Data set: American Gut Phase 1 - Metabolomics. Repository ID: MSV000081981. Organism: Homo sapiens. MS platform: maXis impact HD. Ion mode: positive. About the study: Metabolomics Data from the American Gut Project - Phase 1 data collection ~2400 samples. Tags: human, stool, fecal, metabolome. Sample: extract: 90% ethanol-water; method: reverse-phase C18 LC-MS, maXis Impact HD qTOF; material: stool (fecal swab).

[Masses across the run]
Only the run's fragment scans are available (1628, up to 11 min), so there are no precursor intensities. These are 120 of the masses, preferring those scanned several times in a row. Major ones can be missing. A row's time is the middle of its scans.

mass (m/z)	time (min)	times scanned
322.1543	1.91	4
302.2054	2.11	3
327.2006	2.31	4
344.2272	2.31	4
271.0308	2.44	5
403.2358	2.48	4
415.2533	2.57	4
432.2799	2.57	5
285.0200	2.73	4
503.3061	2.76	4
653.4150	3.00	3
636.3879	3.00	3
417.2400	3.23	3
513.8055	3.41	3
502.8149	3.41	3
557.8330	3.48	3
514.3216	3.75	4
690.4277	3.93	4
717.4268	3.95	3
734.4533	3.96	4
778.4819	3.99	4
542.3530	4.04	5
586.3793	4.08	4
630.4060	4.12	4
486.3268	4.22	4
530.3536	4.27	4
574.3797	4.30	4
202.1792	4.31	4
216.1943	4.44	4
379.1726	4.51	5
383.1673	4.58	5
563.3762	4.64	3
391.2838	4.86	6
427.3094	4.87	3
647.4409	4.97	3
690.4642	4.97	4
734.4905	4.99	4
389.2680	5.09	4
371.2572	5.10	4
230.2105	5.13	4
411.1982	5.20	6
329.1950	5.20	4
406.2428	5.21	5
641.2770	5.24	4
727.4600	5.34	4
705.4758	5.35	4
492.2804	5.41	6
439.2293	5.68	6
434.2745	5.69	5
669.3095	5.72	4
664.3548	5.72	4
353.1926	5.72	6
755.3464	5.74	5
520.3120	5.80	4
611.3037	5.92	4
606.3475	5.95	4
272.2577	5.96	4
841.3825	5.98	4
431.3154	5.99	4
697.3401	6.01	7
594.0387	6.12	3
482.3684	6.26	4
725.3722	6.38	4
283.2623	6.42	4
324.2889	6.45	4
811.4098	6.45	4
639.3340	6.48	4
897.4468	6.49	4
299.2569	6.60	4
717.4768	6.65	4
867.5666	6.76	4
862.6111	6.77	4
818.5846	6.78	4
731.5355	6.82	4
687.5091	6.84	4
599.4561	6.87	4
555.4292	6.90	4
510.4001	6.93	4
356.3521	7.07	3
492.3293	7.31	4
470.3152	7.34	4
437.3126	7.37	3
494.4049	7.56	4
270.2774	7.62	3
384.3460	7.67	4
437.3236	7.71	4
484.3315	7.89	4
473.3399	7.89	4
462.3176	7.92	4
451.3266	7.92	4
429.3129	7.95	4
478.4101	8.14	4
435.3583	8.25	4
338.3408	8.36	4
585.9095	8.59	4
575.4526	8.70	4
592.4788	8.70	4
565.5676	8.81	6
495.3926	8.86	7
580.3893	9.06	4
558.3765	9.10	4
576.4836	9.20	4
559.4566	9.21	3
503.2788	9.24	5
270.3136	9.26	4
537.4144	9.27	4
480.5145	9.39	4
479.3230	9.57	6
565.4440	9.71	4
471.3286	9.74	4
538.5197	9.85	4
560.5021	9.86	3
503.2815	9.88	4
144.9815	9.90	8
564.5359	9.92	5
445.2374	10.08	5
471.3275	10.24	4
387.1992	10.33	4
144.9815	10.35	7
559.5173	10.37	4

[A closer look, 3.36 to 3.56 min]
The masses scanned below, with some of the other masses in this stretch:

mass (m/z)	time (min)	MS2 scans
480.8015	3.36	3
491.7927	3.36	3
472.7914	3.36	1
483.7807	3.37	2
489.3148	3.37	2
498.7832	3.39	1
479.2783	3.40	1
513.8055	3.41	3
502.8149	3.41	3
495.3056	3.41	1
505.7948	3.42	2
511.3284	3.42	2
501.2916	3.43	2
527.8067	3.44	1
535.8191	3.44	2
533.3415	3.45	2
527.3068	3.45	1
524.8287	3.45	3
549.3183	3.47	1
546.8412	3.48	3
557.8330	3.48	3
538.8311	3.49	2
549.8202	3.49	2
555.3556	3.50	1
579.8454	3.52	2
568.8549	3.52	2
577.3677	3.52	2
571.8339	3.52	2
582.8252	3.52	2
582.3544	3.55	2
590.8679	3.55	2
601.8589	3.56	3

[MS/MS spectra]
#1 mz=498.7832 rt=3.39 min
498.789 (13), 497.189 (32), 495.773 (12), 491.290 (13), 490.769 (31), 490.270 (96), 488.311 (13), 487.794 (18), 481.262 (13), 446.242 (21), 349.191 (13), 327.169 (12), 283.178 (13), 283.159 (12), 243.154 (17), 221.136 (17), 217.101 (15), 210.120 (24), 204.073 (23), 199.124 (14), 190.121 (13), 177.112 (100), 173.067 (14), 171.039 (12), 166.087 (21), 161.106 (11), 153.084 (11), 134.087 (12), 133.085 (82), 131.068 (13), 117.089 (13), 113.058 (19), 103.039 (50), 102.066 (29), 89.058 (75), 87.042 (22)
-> Small ions: 171.039 C6H7N2O4+, 103.039 C4H7O3+. Formula: undetermined. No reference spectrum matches.

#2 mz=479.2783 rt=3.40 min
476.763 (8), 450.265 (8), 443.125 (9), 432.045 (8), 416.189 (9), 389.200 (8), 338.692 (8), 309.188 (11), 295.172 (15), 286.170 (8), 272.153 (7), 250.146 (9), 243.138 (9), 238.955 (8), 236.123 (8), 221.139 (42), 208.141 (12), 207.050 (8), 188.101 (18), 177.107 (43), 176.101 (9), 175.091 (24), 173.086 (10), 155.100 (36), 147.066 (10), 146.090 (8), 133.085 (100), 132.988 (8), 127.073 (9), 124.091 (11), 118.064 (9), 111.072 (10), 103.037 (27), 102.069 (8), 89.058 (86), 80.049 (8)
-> Small ions: 80.049 C5H6N+. Formula: undetermined. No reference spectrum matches.

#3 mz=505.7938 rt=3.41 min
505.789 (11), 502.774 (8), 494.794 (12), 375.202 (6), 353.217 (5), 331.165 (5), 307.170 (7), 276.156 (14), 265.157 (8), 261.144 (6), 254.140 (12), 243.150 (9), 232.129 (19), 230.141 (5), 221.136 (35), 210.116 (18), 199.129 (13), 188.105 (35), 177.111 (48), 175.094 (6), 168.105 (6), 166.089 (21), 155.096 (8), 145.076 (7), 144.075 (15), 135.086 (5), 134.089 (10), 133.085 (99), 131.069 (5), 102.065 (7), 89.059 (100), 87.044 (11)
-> Small ions: 102.065 C3H8N3O+, 89.059 C4H9O2+, 87.044 C4H7O2+. Often a marker: 89.059 (polyethylene glycol unit); isomers are possible. Formula: undetermined. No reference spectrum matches.

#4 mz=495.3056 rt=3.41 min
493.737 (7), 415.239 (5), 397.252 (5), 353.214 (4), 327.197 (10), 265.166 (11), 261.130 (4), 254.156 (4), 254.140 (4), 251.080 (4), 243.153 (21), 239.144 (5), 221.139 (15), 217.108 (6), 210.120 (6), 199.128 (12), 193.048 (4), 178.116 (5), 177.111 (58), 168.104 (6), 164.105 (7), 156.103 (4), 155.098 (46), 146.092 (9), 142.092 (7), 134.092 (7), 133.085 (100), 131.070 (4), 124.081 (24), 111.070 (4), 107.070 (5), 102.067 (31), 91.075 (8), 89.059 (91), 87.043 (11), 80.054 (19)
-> Small ions: 146.092 C5H12N3O2+, 91.075 C4H11O2+, 89.059 C4H9O2+, 87.043 C4H7O2+. Often a marker: 89.059 (polyethylene glycol unit); isomers are possible. Formula: undetermined. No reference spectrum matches.

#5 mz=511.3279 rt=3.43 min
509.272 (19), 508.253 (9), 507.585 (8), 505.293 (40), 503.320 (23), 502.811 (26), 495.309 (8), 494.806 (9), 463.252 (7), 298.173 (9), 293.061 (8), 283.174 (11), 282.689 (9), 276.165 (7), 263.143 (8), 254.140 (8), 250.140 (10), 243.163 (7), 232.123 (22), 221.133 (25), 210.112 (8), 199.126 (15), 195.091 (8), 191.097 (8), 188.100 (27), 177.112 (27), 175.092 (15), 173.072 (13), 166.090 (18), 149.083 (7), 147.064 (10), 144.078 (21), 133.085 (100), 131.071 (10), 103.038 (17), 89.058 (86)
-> Tentative composition C28H47O8+. This scan alone may not settle the call. Much of the strong signal is not assigned to this ion.

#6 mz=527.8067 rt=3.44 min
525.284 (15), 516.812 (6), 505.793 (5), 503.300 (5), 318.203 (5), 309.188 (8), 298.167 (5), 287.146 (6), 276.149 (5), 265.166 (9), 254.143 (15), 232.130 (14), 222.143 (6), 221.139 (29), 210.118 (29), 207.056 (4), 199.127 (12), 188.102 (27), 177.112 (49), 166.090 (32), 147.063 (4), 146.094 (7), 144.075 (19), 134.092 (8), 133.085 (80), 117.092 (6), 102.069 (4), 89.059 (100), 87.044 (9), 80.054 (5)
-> Small ions: 89.059 C4H9O2+, 87.044 C4H7O2+. Often a marker: 89.059 (polyethylene glycol unit); isomers are possible. Formula: undetermined. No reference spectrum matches.

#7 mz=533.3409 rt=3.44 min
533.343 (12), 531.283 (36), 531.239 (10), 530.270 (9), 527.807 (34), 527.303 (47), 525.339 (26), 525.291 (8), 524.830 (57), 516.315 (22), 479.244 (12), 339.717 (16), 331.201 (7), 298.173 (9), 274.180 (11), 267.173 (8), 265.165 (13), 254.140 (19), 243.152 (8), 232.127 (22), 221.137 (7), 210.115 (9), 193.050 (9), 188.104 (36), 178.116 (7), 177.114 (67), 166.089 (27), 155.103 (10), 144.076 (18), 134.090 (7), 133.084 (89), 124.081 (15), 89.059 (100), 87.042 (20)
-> Neutral losses: NH3 to 516.315. Small ions: 144.076 C5H10N3O2+, 89.059 C4H9O2+. Often a marker: 89.059 (polyethylene glycol unit); isomers are possible. Formula: undetermined. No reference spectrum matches.

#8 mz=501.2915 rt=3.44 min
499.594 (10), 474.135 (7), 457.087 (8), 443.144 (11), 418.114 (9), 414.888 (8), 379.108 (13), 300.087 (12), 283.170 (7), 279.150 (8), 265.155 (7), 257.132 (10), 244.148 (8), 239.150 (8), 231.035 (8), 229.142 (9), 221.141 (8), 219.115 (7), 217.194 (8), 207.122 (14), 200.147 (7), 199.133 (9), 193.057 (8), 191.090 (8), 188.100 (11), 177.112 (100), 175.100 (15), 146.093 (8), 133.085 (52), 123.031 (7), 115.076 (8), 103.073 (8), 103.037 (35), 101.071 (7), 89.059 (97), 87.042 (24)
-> Tentative composition C22H45O12+. Confidence 0.61.
Candidates for C22H44O12 [M+H]+, with the chance of each:
- C1COCCOCCOCOCCOCCOCCOCCOCOCCOCCOCCO1: 0.07
- CC(=O)OCCOCCOCCOCCOCCOCCOCCOCCOCCOCCO (in silico): 0.04
- something else: 0.89
Fragment ions:
- 89.059: C4H9O2+
- 115.076: C6H11O2+
- 133.085: C6H13O3+
- 191.090: C8H15O5+
- 199.133: C11H19O3+
- 207.122: C9H19O5+
- 217.194: C16H25+
- 229.142: C12H21O4+
- 257.132: C20H17+

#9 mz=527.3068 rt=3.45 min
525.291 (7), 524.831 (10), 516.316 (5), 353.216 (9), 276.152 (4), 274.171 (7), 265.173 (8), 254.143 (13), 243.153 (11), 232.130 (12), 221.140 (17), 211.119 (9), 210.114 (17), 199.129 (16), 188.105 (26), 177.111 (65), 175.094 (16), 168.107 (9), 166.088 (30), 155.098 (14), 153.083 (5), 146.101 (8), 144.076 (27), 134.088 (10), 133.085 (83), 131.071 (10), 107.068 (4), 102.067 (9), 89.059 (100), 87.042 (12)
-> Tentative composition C24H47O12+. This scan alone may not settle the call. Confidence 0.78.
Fragment ions:
- 89.059: C4H9O2+
- 131.071: C6H11O3+
- 133.085: C6H13O3+
- 353.216: C16H33O8+

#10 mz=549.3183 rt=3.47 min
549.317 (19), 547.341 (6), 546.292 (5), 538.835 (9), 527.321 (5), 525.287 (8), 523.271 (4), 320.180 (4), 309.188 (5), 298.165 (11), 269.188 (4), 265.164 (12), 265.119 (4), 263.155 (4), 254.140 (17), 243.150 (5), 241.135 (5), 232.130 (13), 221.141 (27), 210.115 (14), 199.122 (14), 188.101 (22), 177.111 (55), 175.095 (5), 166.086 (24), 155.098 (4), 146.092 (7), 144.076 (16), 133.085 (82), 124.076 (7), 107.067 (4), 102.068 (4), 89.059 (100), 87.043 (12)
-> Small ions: 144.076 C5H10N3O2+, 89.059 C4H9O2+, 87.043 C4H7O2+. Often a marker: 89.059 (polyethylene glycol unit); isomers are possible. Formula: undetermined. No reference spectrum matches.

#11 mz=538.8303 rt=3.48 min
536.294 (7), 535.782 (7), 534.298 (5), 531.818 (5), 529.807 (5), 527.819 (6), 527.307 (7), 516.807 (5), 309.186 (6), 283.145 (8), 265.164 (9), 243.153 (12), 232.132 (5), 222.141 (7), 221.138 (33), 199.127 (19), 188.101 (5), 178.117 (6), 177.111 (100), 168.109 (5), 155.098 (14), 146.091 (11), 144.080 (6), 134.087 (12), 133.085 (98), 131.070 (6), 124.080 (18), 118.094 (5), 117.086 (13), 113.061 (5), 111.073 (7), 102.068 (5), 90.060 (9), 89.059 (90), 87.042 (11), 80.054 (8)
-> Small ions: 144.080 C10H10N+, 89.059 C4H9O2+. Often a marker: 89.059 (polyethylene glycol unit); isomers are possible. Formula: undetermined. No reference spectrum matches.

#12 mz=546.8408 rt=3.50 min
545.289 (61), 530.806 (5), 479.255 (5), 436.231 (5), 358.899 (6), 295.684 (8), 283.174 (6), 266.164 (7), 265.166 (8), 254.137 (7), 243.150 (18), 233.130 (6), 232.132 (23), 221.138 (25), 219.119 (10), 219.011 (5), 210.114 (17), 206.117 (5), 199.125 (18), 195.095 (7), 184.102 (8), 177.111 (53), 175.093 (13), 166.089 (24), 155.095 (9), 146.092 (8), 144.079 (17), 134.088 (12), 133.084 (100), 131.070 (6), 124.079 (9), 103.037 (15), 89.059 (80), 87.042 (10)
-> Small ions: 131.070 C6H11O3+, 89.059 C4H9O2+. Often a marker: 89.059 (polyethylene glycol unit); isomers are possible. Formula: undetermined. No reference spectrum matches.

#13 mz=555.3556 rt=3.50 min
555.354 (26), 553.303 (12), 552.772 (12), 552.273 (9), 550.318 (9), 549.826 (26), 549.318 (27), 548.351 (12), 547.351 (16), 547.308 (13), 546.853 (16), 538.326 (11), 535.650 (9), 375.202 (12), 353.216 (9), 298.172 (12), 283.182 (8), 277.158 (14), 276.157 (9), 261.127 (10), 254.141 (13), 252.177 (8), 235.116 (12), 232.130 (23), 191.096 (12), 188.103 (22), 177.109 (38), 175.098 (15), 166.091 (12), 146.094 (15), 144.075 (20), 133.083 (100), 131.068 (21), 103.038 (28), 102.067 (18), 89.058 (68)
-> Tentative composition C30H51O9+. This scan alone may not settle the call. Much of the strong signal is not assigned to this ion.

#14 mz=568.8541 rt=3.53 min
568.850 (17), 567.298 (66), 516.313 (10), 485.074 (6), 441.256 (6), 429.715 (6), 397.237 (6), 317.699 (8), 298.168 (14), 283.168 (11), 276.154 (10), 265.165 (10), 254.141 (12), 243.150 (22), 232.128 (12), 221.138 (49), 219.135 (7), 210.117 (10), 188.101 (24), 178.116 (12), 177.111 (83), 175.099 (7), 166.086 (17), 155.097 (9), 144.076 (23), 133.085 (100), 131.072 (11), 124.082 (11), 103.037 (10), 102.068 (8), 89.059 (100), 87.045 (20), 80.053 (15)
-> Small ions: 144.076 C5H10N3O2+, 89.059 C4H9O2+. Often a marker: 89.059 (polyethylene glycol unit); isomers are possible. Formula: undetermined. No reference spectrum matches.

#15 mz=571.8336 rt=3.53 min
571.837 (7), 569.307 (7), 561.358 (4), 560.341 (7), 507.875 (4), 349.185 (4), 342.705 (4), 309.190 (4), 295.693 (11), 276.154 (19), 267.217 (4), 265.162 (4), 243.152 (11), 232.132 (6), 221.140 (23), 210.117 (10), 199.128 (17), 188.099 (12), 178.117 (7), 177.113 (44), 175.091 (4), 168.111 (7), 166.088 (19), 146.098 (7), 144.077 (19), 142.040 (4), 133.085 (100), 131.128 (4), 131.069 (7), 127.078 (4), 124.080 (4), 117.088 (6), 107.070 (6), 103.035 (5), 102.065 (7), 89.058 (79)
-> Small ions: 107.070 C4H11O3+, 102.065 C3H8N3O+. Formula: undetermined. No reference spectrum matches.

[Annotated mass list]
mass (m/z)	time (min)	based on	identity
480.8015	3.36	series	likely an ethoxylated polymer, in a series with steps of C2H4O
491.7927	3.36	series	likely an ethoxylated polymer, in a series with steps of C2H4O
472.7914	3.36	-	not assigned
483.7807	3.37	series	likely an ethoxylated polymer, in a series with steps of C2H4O
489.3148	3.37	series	likely an ethoxylated polymer, in a series with steps of C2H4O
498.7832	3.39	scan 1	not assigned
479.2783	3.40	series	likely an ethoxylated polymer, in a series with steps of C2H4O
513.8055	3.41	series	likely an ethoxylated polymer, in a series with steps of C2H4O
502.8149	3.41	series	likely an ethoxylated polymer, in a series with steps of C2H4O
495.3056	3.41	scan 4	not assigned
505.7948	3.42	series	likely an ethoxylated polymer, in a series with steps of C2H4O
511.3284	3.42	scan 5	tentatively C28H47O8+ (the spectrum may be mixed), in a PEG-type series, so probably a contaminant
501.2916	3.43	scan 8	tentatively C22H45O12+, in a PEG-type series, so probably a contaminant
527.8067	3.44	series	likely an ethoxylated polymer, in a series with steps of C2H4O
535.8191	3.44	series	likely an ethoxylated polymer, in a series with steps of C2H4O
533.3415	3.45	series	likely an ethoxylated polymer, in a series with steps of C2H4O
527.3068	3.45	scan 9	tentatively C24H47O12+
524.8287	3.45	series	likely an ethoxylated polymer, in a series with steps of C2H4O
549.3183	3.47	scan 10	not assigned
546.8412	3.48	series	likely an ethoxylated polymer, in a series with steps of C2H4O
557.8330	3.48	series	likely an ethoxylated polymer, in a series with steps of C2H4O
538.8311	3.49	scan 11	not assigned
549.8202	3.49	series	likely an ethoxylated polymer, in a series with steps of C2H4O
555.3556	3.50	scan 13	tentatively C30H51O9+ (the spectrum may be mixed), in a PEG-type series, so probably a contaminant
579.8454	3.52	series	likely an ethoxylated polymer, in a series with steps of C2H4O
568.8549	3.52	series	likely an ethoxylated polymer, in a series with steps of C2H4O
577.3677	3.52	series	likely an ethoxylated polymer, in a series with steps of C2H4O
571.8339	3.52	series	likely an ethoxylated polymer, in a series with steps of C2H4O
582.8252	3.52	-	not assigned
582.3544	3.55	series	likely an ethoxylated polymer, in a series with steps of C2H4O
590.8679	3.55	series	likely an ethoxylated polymer, in a series with steps of C2H4O
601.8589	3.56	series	likely an ethoxylated polymer, in a series with steps of C2H4O